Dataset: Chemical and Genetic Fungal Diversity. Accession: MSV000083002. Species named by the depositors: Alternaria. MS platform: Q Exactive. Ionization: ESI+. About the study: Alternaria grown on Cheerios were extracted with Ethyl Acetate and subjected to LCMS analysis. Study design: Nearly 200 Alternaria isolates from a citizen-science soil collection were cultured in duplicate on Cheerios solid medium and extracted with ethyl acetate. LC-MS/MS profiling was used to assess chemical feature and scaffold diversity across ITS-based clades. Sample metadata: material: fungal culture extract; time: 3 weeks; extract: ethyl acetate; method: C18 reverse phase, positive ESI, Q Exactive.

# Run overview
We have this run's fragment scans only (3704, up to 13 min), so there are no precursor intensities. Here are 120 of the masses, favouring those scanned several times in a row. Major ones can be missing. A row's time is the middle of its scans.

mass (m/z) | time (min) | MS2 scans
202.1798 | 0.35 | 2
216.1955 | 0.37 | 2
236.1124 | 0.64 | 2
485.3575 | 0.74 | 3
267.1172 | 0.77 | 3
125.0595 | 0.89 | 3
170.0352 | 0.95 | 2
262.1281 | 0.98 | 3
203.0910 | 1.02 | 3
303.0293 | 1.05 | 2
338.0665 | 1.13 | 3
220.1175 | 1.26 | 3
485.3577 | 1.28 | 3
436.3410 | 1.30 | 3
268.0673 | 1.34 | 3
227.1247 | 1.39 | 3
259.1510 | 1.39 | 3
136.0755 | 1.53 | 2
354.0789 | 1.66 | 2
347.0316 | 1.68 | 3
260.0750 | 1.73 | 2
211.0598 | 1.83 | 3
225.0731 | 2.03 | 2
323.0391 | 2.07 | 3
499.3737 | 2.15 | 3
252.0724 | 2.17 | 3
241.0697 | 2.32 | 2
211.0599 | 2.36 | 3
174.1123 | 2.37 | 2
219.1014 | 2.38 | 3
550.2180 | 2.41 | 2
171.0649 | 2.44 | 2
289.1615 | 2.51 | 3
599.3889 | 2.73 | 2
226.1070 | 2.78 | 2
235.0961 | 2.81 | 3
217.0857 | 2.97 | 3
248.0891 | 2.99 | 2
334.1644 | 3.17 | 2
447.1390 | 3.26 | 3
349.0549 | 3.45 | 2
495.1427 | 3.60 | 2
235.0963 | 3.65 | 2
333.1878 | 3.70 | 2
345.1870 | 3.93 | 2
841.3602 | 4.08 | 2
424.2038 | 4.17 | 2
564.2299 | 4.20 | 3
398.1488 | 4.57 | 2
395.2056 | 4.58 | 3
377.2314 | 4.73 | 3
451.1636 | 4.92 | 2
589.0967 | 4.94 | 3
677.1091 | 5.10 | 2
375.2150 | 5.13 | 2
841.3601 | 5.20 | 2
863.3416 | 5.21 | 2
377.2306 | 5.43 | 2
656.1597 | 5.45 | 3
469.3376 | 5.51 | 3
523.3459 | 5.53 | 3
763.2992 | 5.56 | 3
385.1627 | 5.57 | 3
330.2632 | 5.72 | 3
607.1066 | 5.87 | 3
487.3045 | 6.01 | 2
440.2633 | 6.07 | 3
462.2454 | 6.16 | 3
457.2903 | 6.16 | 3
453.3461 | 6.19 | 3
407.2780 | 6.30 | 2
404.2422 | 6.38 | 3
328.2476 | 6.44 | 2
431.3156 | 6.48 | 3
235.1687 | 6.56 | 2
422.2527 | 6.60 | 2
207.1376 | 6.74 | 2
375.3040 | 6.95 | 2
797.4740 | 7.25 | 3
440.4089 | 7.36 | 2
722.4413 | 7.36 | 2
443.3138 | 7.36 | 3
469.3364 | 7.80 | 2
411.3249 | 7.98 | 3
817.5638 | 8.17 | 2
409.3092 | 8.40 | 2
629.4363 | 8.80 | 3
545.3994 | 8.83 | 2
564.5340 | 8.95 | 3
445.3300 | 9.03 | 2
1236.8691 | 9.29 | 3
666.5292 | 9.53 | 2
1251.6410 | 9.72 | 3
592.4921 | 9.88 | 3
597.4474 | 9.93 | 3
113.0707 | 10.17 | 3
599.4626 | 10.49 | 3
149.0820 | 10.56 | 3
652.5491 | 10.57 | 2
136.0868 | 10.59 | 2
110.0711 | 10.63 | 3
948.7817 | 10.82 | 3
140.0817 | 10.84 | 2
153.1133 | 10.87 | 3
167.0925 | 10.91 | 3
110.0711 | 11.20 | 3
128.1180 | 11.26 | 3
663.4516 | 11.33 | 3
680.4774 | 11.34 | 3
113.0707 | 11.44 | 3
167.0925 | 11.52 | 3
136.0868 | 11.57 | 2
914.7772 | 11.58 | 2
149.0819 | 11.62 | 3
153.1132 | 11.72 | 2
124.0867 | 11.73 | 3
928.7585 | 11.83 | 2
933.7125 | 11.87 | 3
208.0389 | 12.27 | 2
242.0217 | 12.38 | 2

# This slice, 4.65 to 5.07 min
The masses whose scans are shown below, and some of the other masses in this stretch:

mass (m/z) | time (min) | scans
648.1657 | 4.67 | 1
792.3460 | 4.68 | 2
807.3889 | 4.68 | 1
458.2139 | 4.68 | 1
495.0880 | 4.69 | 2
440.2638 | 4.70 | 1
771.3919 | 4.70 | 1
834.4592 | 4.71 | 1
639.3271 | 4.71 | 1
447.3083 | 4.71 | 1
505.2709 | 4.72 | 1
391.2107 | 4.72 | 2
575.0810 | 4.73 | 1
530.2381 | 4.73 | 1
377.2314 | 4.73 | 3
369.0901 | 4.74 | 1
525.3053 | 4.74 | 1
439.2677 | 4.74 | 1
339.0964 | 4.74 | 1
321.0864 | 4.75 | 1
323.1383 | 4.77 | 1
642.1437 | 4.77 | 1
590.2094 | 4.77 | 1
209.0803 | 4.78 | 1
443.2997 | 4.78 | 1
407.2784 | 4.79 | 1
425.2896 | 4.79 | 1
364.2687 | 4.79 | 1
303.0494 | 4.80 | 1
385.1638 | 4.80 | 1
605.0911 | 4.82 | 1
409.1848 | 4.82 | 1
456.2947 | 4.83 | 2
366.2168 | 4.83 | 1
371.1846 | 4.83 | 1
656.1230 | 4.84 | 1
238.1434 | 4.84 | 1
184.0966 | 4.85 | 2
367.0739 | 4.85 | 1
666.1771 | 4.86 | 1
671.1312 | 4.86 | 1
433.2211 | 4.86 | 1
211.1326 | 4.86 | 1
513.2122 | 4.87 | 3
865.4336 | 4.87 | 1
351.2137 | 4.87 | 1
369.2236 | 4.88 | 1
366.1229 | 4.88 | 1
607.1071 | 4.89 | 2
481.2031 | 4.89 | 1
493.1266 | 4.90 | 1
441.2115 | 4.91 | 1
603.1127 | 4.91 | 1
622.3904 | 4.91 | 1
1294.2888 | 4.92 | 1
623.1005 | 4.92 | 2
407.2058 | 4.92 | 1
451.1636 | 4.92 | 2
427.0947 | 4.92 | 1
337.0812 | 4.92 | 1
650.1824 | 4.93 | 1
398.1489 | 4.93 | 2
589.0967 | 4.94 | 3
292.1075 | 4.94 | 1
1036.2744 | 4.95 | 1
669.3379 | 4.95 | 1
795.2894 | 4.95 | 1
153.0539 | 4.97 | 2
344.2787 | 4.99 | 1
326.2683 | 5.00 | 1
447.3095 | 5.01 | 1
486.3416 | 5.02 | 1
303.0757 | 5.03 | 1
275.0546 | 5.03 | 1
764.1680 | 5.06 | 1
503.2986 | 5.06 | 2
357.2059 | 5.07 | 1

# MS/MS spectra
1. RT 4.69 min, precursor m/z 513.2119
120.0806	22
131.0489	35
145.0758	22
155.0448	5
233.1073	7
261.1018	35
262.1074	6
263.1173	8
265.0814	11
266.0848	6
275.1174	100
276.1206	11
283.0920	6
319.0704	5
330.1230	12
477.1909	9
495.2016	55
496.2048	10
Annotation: Ion C29H29N4O5+, likely [M+H]+ of C29H28N4O5; structure open. Class: Carboxylic acids and derivatives.
Peaks: 495.2016 C29H27N4O4+ | 477.1909 C29H25N4O3+ | 330.1230 C20H16N3O2+ | 319.0704 C18H11N2O4+ | 275.1174 C18H15N2O+ | 265.0814 C12H13N2O5+ | 263.1173 C17H15N2O+ | 261.1018 C17H13N2O+ | 233.1073 C16H13N2+ | 155.0448 C6H7N2O3+ | 145.0758 C9H9N2+ | 131.0489 C9H7O+ | 120.0806 C8H10N+

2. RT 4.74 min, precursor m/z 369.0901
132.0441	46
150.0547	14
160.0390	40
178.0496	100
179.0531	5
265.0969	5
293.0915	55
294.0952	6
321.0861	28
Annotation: [M+H]+ of C19H16N2O4S; a weak lead is Spirobrocazine B, CSC12Cc3cccc(O)c3N1C(=O)C1(Cc3ccccc3O1)NC2=O or something close to it. Class: Indoles and derivatives.
Peaks: 321.0861 C18H13N2O4+ | 293.0915 C17H13N2O3+ | 265.0969 C16H13N2O2+ | 178.0496 C9H8NO3+ | 160.0390 C9H6NO2+ | 150.0547 C8H8NO2+ | 132.0441 C8H6NO+
Candidates for C19H16N2O4S [M+H]+, with the chance of each: Spirobrocazine B, CSC12Cc3cccc(O)c3N1C(=O)C1(Cc3ccccc3O1)NC2=O 0.26 | other 0.74

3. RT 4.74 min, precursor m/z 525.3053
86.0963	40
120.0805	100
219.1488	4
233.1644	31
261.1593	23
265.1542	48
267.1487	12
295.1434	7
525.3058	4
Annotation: Ion C29H41N4O5+, likely [M+H]+ of C29H40N4O5; structure open.
Peaks: 525.3058 precursor | 295.1434 C18H19N2O2+ | 267.1487 C17H19N2O+ | 265.1542 C14H21N2O3+ | 261.1593 C15H21N2O2+ | 233.1644 C14H21N2O+ | 219.1488 C13H19N2O+ | 120.0805 C8H10N+ | 86.0963 C5H12N+

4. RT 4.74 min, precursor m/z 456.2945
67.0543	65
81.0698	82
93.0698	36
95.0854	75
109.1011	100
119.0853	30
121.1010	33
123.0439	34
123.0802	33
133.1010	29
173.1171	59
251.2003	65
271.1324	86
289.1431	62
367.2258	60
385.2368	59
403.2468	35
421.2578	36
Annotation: Ion C24H42NO7+, likely [M+NH4]+ of C24H38O7; structure open.
Peaks: 421.2578 C24H37O6+ | 403.2468 C24H35O5+ | 385.2368 C24H33O4+ | 367.2258 C24H31O3+ | 251.2003 C16H27O2+ | 173.1171 C9H17O3+ | 133.1010 C10H13+ | 123.0802 C8H11O+ | 123.0439 C7H7O2+ | 121.1010 C9H13+ | 119.0853 C9H11+ | 109.1011 C8H13+ | 95.0854 C7H11+ | 93.0698 C7H9+ | 81.0698 C6H9+ | 67.0543 C5H7+

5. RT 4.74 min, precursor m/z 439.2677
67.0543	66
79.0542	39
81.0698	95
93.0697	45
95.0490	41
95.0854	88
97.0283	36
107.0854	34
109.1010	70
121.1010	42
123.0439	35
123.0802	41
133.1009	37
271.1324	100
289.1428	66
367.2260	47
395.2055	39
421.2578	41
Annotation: The ion is C24H39O7+.
Peaks: 421.2578 C24H37O6+ | 395.2055 C21H31O7+ | 367.2260 C24H31O3+ | 133.1009 C10H13+ | 123.0802 C8H11O+ | 123.0439 C7H7O2+ | 121.1010 C9H13+ | 109.1010 C8H13+ | 107.0854 C8H11+ | 97.0283 C5H5O2+ | 95.0854 C7H11+ | 95.0490 C6H7O+ | 93.0697 C7H9+ | 81.0698 C6H9+ | 79.0542 C6H7+ | 67.0543 C5H7+

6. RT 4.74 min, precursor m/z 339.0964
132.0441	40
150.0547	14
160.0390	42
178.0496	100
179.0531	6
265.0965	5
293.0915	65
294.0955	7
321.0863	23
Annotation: Ion C18H15N2O5+, likely [M+H]+ of C18H14N2O5; structure open.
Peaks: 321.0863 C18H13N2O4+ | 293.0915 C17H13N2O3+ | 265.0965 C16H13N2O2+ | 178.0496 C9H8NO3+ | 160.0390 C9H6NO2+ | 150.0547 C8H8NO2+ | 132.0441 C8H6NO+

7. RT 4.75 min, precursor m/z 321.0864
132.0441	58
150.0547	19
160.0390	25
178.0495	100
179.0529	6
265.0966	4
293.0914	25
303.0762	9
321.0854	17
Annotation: Comes out with scan 6, and the two masses fit one molecule, C18H14N2O5, as [M+H]+ there and [M+H-H2O]+ here. So this ion is probably C18H13N2O4+.
Peaks: 321.0854 precursor | 303.0762 C18H11N2O3+ | 293.0914 C17H13N2O3+ | 265.0966 C16H13N2O2+ | 178.0495 C9H8NO3+ | 160.0390 C9H6NO2+ | 150.0547 C8H8NO2+ | 132.0441 C8H6NO+

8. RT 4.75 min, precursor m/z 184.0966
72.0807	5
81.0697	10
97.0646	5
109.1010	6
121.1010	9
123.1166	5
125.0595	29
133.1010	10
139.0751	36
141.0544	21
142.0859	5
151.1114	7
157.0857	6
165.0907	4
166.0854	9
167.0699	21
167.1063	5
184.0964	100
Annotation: Ion C9H14NO3+, likely [M+H]+ of C9H13NO3; structure open.
Peaks: 184.0964 precursor | 167.0699 C9H11O3+ | 166.0854 C9H12NO2+ | 157.0857 C8H13O3+ | 142.0859 C7H12NO2+ | 141.0544 C7H9O3+ | 139.0751 C8H11O2+ | 125.0595 C7H9O2+ | 109.1010 C8H13+ | 97.0646 C6H9O+ | 81.0697 C6H9+ | 72.0807 C4H10N+
Candidates for C9H13NO3 [M+H]+, with the chance of each: 3-Aipta, CC(=O)C1=C(O)C(C(C)C)NC1=O 0.19 | other 0.81

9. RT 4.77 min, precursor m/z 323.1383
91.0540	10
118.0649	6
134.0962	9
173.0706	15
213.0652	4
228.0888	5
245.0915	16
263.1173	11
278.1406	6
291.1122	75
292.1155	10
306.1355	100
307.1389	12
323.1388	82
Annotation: The ion is C19H19N2O3+.
Peaks: 323.1388 precursor | 306.1355 C19H18N2O2+• | 291.1122 C18H15N2O2+ | 263.1173 C17H15N2O+ | 245.0915 C13H13N2O3+ | 213.0652 C12H9N2O2+ | 173.0706 C10H9N2O+ | 134.0962 C9H12N+ | 118.0649 C8H8N+ | 91.0540 C7H7+

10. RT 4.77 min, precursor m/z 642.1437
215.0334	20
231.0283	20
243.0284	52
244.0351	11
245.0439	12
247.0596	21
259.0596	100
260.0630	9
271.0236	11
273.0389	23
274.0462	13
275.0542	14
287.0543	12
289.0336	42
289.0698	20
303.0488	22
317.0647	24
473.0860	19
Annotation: Ion C30H28NO15+, likely [M+NH4]+ of C30H24O15; structure open. Class: Naphthopyrans.
Peaks: 473.0860 C26H17O9+ | 317.0647 C16H13O7+ | 303.0488 C15H11O7+ | 289.0698 C15H13O6+ | 289.0336 C14H9O7+ | 287.0543 C15H11O6+ | 275.0542 C14H11O6+ | 274.0462 C14H10O6+• | 273.0389 C14H9O6+ | 259.0596 C14H11O5+ | 247.0596 C13H11O5+ | 245.0439 C13H9O5+ | 243.0284 C13H7O5+ | 231.0283 C12H7O5+ | 215.0334 C12H7O4+

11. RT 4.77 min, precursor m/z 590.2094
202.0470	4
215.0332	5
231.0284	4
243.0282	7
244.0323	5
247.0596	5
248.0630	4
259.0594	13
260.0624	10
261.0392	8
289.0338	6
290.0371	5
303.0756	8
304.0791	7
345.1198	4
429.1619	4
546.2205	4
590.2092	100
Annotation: Losses from the precursor: CO2 to 546.2205. Formula candidates: C29H33N3NaO9+, score 0.13. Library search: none.

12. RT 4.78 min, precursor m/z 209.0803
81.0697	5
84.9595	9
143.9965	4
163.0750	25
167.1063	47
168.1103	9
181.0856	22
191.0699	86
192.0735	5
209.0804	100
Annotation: Ion C11H13O4+, likely [M+H]+ of C11H12O4; structure open.
Peaks: 209.0804 precursor | 191.0699 C11H11O3+ | 181.0856 C10H13O3+ | 163.0750 C10H11O2+ | 81.0697 C6H9+
Candidates for C11H12O4 [M+H]+, with the chance of each: 6-Methoxymellein, COc1cc(O)c2c(c1)CC(C)OC2=O 0.06 | Monaschromone, Cc1c(O)cc2c(c1O)C(=O)OC(C)C2 0.04 | 2,4-dihydroxy-3-methyl-6-(2-oxopropyl)benzaldehyde, CC(=O)Cc1cc(O)c(C)c(O)c1C=O 0.03 | other 0.87

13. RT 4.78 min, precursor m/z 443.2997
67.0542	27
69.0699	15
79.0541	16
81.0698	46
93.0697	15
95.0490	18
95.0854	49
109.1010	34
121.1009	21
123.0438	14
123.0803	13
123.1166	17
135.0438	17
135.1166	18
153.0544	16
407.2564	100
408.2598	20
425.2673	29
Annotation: Tentative composition C24H43O7+. This ion alone may not settle the call.
Peaks: 153.0544 C8H9O3+ | 135.1166 C10H15+ | 135.0438 C8H7O2+ | 123.1166 C9H15+ | 123.0803 C8H11O+ | 123.0438 C7H7O2+ | 121.1009 C9H13+ | 109.1010 C8H13+ | 95.0854 C7H11+ | 95.0490 C6H7O+ | 93.0697 C7H9+ | 81.0698 C6H9+ | 79.0541 C6H7+ | 69.0699 C5H9+ | 67.0542 C5H7+

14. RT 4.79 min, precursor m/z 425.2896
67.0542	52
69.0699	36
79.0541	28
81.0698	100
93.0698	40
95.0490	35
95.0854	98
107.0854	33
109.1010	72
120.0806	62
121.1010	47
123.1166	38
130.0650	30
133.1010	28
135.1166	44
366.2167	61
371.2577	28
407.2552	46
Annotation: Losses from the precursor: 3 H2O to 371.2577, C3H9N to 366.2167. By mass alone: 135.1166 C10H15+, 133.1010 C10H13+, 130.0650 C9H8N+, 123.1166 C9H15+, 121.1010 C9H13+, 120.0806 C8H10N+, 109.1010 C8H13+, 107.0854 C8H11+, 95.0854 C7H11+, 95.0490 C6H7O+, 93.0698 C7H9+, 81.0698 C6H9+, 79.0541 C6H7+, 69.0699 C5H9+, 67.0542 C5H7+. Possible markers: 130.0650 (indole methylene), 120.0806 (phenylalanine immonium). Formula candidates: C25H37N4O2+, score 0.19. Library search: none.

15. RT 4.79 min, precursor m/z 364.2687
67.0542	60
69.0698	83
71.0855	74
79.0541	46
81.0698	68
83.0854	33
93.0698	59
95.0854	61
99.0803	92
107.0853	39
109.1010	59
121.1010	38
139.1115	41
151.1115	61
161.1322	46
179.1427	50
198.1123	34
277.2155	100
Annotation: The ion is C18H38NO6+. Class: Fatty Acyls.
Peaks: 198.1123 C10H16NO3+ | 179.1427 C12H19O+ | 161.1322 C12H17+ | 151.1115 C10H15O+ | 139.1115 C9H15O+ | 121.1010 C9H13+ | 109.1010 C8H13+ | 107.0853 C8H11+ | 99.0803 C6H11O+ | 95.0854 C7H11+ | 93.0698 C7H9+ | 83.0854 C6H11+ | 81.0698 C6H9+ | 79.0541 C6H7+ | 71.0855 C5H11+ | 69.0698 C5H9+ | 67.0542 C5H7+

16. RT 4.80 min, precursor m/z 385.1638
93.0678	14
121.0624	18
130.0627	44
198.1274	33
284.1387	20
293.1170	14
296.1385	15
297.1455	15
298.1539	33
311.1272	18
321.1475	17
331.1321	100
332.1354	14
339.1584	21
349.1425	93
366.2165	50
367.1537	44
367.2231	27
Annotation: The ion is C22H25O6+.
Peaks: 367.1537 C22H23O5+ | 349.1425 C22H21O4+ | 339.1584 C21H23O4+ | 331.1321 C22H19O3+ | 321.1475 C21H21O3+ | 311.1272 C19H19O4+ | 293.1170 C19H17O3+

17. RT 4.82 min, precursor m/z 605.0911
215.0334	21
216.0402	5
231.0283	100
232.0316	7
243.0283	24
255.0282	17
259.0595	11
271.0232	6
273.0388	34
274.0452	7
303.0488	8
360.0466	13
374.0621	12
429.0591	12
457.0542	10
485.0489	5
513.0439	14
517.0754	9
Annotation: Ion C30H21O14+, likely [M+H]+ of C30H20O14; structure open.
Peaks: 517.0754 C27H17O11+ | 457.0542 C25H13O9+ | 429.0591 C24H13O8+ | 374.0621 C18H14O9+• | 360.0466 C17H12O9+• | 303.0488 C15H11O7+ | 273.0388 C14H9O6+ | 259.0595 C14H11O5+ | 243.0283 C13H7O5+ | 231.0283 C12H7O5+ | 215.0334 C12H7O4+

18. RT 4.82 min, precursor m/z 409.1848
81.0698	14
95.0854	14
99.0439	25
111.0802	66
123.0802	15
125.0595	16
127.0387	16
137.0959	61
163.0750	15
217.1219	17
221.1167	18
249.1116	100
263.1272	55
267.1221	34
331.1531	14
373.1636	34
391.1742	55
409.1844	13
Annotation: Ion C21H29O8+, likely [M+H]+ of C21H28O8; structure open.
Peaks: 409.1844 precursor | 391.1742 C21H27O7+ | 373.1636 C21H25O6+ | 331.1531 C19H23O5+ | 267.1221 C14H19O5+ | 263.1272 C15H19O4+ | 249.1116 C14H17O4+ | 221.1167 C13H17O3+ | 217.1219 C14H17O2+ | 163.0750 C10H11O2+ | 137.0959 C9H13O+ | 127.0387 C6H7O3+ | 125.0595 C7H9O2+ | 123.0802 C8H11O+ | 111.0802 C7H11O+ | 99.0439 C5H7O2+ | 95.0854 C7H11+ | 81.0698 C6H9+

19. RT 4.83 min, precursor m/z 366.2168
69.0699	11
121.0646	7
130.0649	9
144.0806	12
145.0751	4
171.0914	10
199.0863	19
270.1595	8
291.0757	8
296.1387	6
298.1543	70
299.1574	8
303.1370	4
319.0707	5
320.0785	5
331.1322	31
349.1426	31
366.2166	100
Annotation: Tentative composition C22H28N3O2+.
Peaks: 366.2166 precursor | 298.1543 C17H20N3O2+ | 296.1387 C17H18N3O2+ | 270.1595 C16H20N3O+ | 199.0863 C12H11N2O+ | 171.0914 C11H11N2+ | 145.0751 C9H9N2+ | 144.0806 C10H10N+ | 130.0649 C9H8N+ | 121.0646 C8H9O+ | 69.0699 C5H9+

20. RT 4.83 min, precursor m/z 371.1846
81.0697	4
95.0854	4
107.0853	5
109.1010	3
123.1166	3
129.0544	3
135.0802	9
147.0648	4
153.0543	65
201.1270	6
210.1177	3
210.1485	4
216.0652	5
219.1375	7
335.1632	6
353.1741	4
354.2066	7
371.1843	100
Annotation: The ion is C22H27O5+.
Peaks: 371.1843 precursor | 353.1741 C22H25O4+ | 335.1632 C22H23O3+ | 219.1375 C14H19O2+ | 201.1270 C14H17O+ | 153.0543 C8H9O3+ | 147.0648 C6H11O4+ | 135.0802 C9H11O+ | 129.0544 C6H9O3+ | 123.1166 C9H15+ | 109.1010 C8H13+ | 107.0853 C8H11+ | 95.0854 C7H11+ | 81.0697 C6H9+

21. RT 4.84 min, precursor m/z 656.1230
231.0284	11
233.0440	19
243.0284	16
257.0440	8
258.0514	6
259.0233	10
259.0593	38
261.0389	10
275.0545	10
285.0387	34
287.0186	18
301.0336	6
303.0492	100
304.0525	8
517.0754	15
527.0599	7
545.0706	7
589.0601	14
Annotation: Best formula C30H22O16 as [M+NH4]+; not identified further.
Peaks: 589.0601 C29H17O14+ | 545.0706 C28H17O12+ | 527.0599 C28H15O11+ | 517.0754 C27H17O11+ | 303.0492 C15H11O7+ | 301.0336 C15H9O7+ | 285.0387 C15H9O6+ | 275.0545 C14H11O6+ | 261.0389 C13H9O6+ | 259.0593 C14H11O5+ | 259.0233 C13H7O6+ | 257.0440 C14H9O5+ | 243.0284 C13H7O5+ | 233.0440 C12H9O5+ | 231.0284 C12H7O5+

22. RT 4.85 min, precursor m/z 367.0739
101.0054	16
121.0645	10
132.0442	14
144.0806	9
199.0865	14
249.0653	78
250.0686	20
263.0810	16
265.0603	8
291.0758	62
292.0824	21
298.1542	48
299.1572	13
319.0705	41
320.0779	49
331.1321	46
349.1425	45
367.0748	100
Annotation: Tentative composition C19H15N2O4S+.
Peaks: 367.0748 precursor | 320.0779 C18H12N2O4+• | 319.0705 C18H11N2O4+ | 291.0758 C17H11N2O3+ | 265.0603 C15H9N2O3+ | 263.0810 C16H11N2O2+ | 249.0653 C15H9N2O2+ | 199.0865 C12H11N2O+ | 144.0806 C10H10N+ | 132.0442 C8H6NO+ | 121.0645 C8H9O+ | 101.0054 C4H5OS+

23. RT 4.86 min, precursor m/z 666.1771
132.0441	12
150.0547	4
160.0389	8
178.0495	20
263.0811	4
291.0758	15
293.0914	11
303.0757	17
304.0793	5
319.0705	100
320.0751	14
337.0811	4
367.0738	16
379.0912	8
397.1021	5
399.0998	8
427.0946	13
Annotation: Formula candidates: C28H32N3O16+, score 0.21. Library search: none.

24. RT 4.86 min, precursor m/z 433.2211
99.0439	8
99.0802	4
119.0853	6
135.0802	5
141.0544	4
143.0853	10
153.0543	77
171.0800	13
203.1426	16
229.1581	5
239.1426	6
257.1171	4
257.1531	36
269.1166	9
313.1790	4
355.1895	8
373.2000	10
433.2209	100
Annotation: Ion C24H33O7+, likely [M+H]+ of C24H32O7; structure open.
Peaks: 433.2209 precursor | 373.2000 C22H29O5+ | 355.1895 C22H27O4+ | 313.1790 C20H25O3+ | 269.1166 C17H17O3+ | 257.1531 C17H21O2+ | 257.1171 C16H17O3+ | 239.1426 C17H19O+ | 229.1581 C16H21O+ | 203.1426 C14H19O+ | 171.0800 C12H11O+ | 153.0543 C8H9O3+ | 143.0853 C11H11+ | 141.0544 C7H9O3+ | 135.0802 C9H11O+ | 119.0853 C9H11+ | 99.0802 C6H11O+ | 99.0439 C5H7O2+

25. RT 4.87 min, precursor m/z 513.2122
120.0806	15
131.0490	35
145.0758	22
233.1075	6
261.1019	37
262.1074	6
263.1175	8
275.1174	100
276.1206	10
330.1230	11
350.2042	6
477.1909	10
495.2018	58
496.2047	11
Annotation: Ion C29H29N4O5+, likely [M+H]+ of C29H28N4O5; structure open. Class: Carboxylic acids and derivatives.
Peaks: 495.2018 C29H27N4O4+ | 477.1909 C29H25N4O3+ | 330.1230 C20H16N3O2+ | 275.1174 C18H15N2O+ | 263.1175 C17H15N2O+ | 261.1019 C17H13N2O+ | 233.1075 C16H13N2+ | 145.0758 C9H9N2+ | 131.0490 C9H7O+ | 120.0806 C8H10N+

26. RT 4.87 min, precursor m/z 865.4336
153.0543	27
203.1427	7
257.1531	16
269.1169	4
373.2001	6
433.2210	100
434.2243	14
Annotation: Comes out with scan 24, and together they fit one molecule, C24H32O7, as [M+H]+ there and [2M+H]+ here. The ion is then C48H65O14+.
Peaks: 433.2210 C24H33O7+ | 373.2001 C22H29O5+ | 269.1169 C17H17O3+ | 257.1531 C17H21O2+ | 203.1427 C14H19O+ | 153.0543 C8H9O3+

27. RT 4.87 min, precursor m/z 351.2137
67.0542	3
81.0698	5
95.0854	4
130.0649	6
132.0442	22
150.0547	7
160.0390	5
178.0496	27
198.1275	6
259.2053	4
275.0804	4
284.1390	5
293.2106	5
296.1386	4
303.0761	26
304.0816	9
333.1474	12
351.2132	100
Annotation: The ion is C18H32NaO5+. This scan alone may not settle the call.

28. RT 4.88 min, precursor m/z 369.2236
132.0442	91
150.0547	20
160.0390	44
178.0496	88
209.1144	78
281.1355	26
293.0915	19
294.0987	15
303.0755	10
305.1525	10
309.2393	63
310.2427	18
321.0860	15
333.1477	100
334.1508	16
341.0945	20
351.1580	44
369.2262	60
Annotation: Tentative composition C18H34NaO6+. This ion alone may not settle the call.

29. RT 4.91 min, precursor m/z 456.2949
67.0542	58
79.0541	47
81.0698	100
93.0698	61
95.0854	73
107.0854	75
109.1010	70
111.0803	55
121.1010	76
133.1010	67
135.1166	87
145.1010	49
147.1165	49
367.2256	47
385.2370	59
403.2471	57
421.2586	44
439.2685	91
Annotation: The ion is C24H42NO7+.
Peaks: 439.2685 C24H39O7+ | 421.2586 C24H37O6+ | 403.2471 C24H35O5+ | 385.2370 C24H33O4+ | 367.2256 C24H31O3+ | 147.1165 C11H15+ | 145.1010 C11H13+ | 135.1166 C10H15+ | 133.1010 C10H13+ | 121.1010 C9H13+ | 111.0803 C7H11O+ | 109.1010 C8H13+ | 107.0854 C8H11+ | 95.0854 C7H11+ | 93.0698 C7H9+ | 81.0698 C6H9+ | 79.0541 C6H7+ | 67.0542 C5H7+

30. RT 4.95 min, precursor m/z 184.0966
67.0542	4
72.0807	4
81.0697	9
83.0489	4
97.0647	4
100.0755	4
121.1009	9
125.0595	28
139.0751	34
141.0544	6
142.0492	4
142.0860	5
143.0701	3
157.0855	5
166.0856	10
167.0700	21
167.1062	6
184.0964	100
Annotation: Ion C9H14NO3+, likely [M+H]+ of C9H13NO3; structure open.
Peaks: 184.0964 precursor | 167.0700 C9H11O3+ | 166.0856 C9H12NO2+ | 157.0855 C8H13O3+ | 143.0701 C7H11O3+ | 142.0860 C7H12NO2+ | 142.0492 C6H8NO3+ | 141.0544 C7H9O3+ | 139.0751 C8H11O2+ | 125.0595 C7H9O2+ | 100.0755 C5H10NO+ | 97.0647 C6H9O+ | 83.0489 C5H7O+ | 81.0697 C6H9+ | 72.0807 C4H10N+ | 67.0542 C5H7+
Candidates for C9H13NO3 [M+H]+, with the chance of each: 3-Aipta, CC(=O)C1=C(O)C(C(C)C)NC1=O 0.20 | other 0.80

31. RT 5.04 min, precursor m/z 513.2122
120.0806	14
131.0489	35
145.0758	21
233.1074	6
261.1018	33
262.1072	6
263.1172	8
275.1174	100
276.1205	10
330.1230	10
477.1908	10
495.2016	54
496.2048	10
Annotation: Ion C29H29N4O5+, likely [M+H]+ of C29H28N4O5; structure open. Class: Carboxylic acids and derivatives.
Peaks: 495.2016 C29H27N4O4+ | 477.1908 C29H25N4O3+ | 330.1230 C20H16N3O2+ | 275.1174 C18H15N2O+ | 263.1172 C17H15N2O+ | 261.1018 C17H13N2O+ | 233.1074 C16H13N2+ | 145.0758 C9H9N2+ | 131.0489 C9H7O+ | 120.0806 C8H10N+

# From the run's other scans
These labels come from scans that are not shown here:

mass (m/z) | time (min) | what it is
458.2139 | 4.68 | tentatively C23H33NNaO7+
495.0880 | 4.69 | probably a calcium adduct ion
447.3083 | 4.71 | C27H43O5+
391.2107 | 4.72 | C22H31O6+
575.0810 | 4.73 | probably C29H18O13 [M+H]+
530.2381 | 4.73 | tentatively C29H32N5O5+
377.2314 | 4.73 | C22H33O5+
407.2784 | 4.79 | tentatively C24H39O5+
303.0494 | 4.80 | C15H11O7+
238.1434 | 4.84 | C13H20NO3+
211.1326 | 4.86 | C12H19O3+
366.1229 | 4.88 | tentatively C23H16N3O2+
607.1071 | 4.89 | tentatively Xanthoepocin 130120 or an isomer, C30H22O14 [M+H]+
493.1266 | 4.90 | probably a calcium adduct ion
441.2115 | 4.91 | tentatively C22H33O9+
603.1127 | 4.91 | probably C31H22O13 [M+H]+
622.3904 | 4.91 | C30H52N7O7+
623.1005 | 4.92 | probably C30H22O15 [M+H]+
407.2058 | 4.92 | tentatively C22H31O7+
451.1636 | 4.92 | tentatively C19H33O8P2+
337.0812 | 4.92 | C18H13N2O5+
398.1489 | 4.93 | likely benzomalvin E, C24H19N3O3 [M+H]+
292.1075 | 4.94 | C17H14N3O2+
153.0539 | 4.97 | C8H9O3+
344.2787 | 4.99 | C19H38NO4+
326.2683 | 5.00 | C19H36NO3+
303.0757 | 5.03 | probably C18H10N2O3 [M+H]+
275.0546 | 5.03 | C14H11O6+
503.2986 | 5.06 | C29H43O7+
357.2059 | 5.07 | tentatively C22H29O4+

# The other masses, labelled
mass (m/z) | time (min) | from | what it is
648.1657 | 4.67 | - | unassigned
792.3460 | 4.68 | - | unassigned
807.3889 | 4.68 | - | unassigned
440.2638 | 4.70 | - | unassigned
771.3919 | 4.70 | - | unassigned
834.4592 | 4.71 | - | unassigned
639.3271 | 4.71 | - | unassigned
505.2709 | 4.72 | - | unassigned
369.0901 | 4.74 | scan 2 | tentatively Spirobrocazine B or an isomer, C19H16N2O4S [M+H]+
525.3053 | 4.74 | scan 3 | probably C29H40N4O5 [M+H]+
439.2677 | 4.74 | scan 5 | C24H39O7+
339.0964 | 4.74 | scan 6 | probably C18H14N2O5 [M+H]+
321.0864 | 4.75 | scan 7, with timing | probably [M+H-H2O]+ of the molecule that gives 339.0964 (C18H14N2O5)
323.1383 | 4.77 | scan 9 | C19H19N2O3+
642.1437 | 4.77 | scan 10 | probably C30H24O15 [M+NH4]+
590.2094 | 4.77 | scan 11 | unassigned
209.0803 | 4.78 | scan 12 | probably C11H12O4 [M+H]+
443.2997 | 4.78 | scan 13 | tentatively C24H43O7+
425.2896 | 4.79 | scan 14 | unassigned
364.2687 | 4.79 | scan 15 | C18H38NO6+
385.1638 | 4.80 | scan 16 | C22H25O6+
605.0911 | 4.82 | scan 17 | probably C30H20O14 [M+H]+
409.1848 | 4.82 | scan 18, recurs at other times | probably C21H28O8 [M+H]+ (perhaps background, or a peak's tail)
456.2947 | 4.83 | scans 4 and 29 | probably C24H38O7 [M+NH4]+
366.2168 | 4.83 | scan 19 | tentatively C22H28N3O2+
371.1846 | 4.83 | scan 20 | C22H27O5+
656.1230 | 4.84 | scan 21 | probably C30H22O16 [M+NH4]+
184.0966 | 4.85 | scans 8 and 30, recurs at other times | probably C9H13NO3 [M+H]+ (perhaps background, or a peak's tail)
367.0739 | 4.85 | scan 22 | tentatively C19H15N2O4S+
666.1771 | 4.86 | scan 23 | unassigned
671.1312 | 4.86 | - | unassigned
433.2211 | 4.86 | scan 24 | probably C24H32O7 [M+H]+
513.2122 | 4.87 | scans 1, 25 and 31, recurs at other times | probably C29H28N4O5 [M+H]+ (perhaps background, or a peak's tail)
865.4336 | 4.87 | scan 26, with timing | probably [2M+H]+ of the molecule that gives 433.2211 (C24H32O7)
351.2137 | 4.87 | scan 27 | probably C18H32NaO5+
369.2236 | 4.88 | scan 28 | tentatively C18H34NaO6+
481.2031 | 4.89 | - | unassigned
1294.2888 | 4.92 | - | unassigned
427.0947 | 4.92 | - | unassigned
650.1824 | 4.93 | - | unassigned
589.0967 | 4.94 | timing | probably [M+H-H2O]+ of the molecule that gives 607.1071 (tentatively Xanthoepocin 130120 or an isomer)
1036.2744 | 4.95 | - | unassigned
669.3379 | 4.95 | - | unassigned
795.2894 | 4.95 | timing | probably [2M+H]+ of the molecule that gives 398.1489 (likely benzomalvin E)
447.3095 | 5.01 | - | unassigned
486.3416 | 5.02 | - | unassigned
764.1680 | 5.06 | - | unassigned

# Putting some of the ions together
- At 4.74 min, 2 masses probably come from one molecule, C18H14N2O5: 339.0964 [M+H]+ and 321.0864 [M+H-H2O]+.
- At 4.86 min, 2 masses probably come from one molecule, C24H32O7: 433.2211 [M+H]+ and 865.4336 [2M+H]+.
- At 4.89 min, 2 masses probably come from one molecule, tentatively Xanthoepocin 130120 or an isomer (C30H22O14): 607.1071 [M+H]+ and 589.0967 [M+H-H2O]+.
- At 4.93 min, 2 masses probably come from one molecule, likely benzomalvin E (C24H19N3O3): 398.1489 [M+H]+ and 795.2894 [2M+H]+.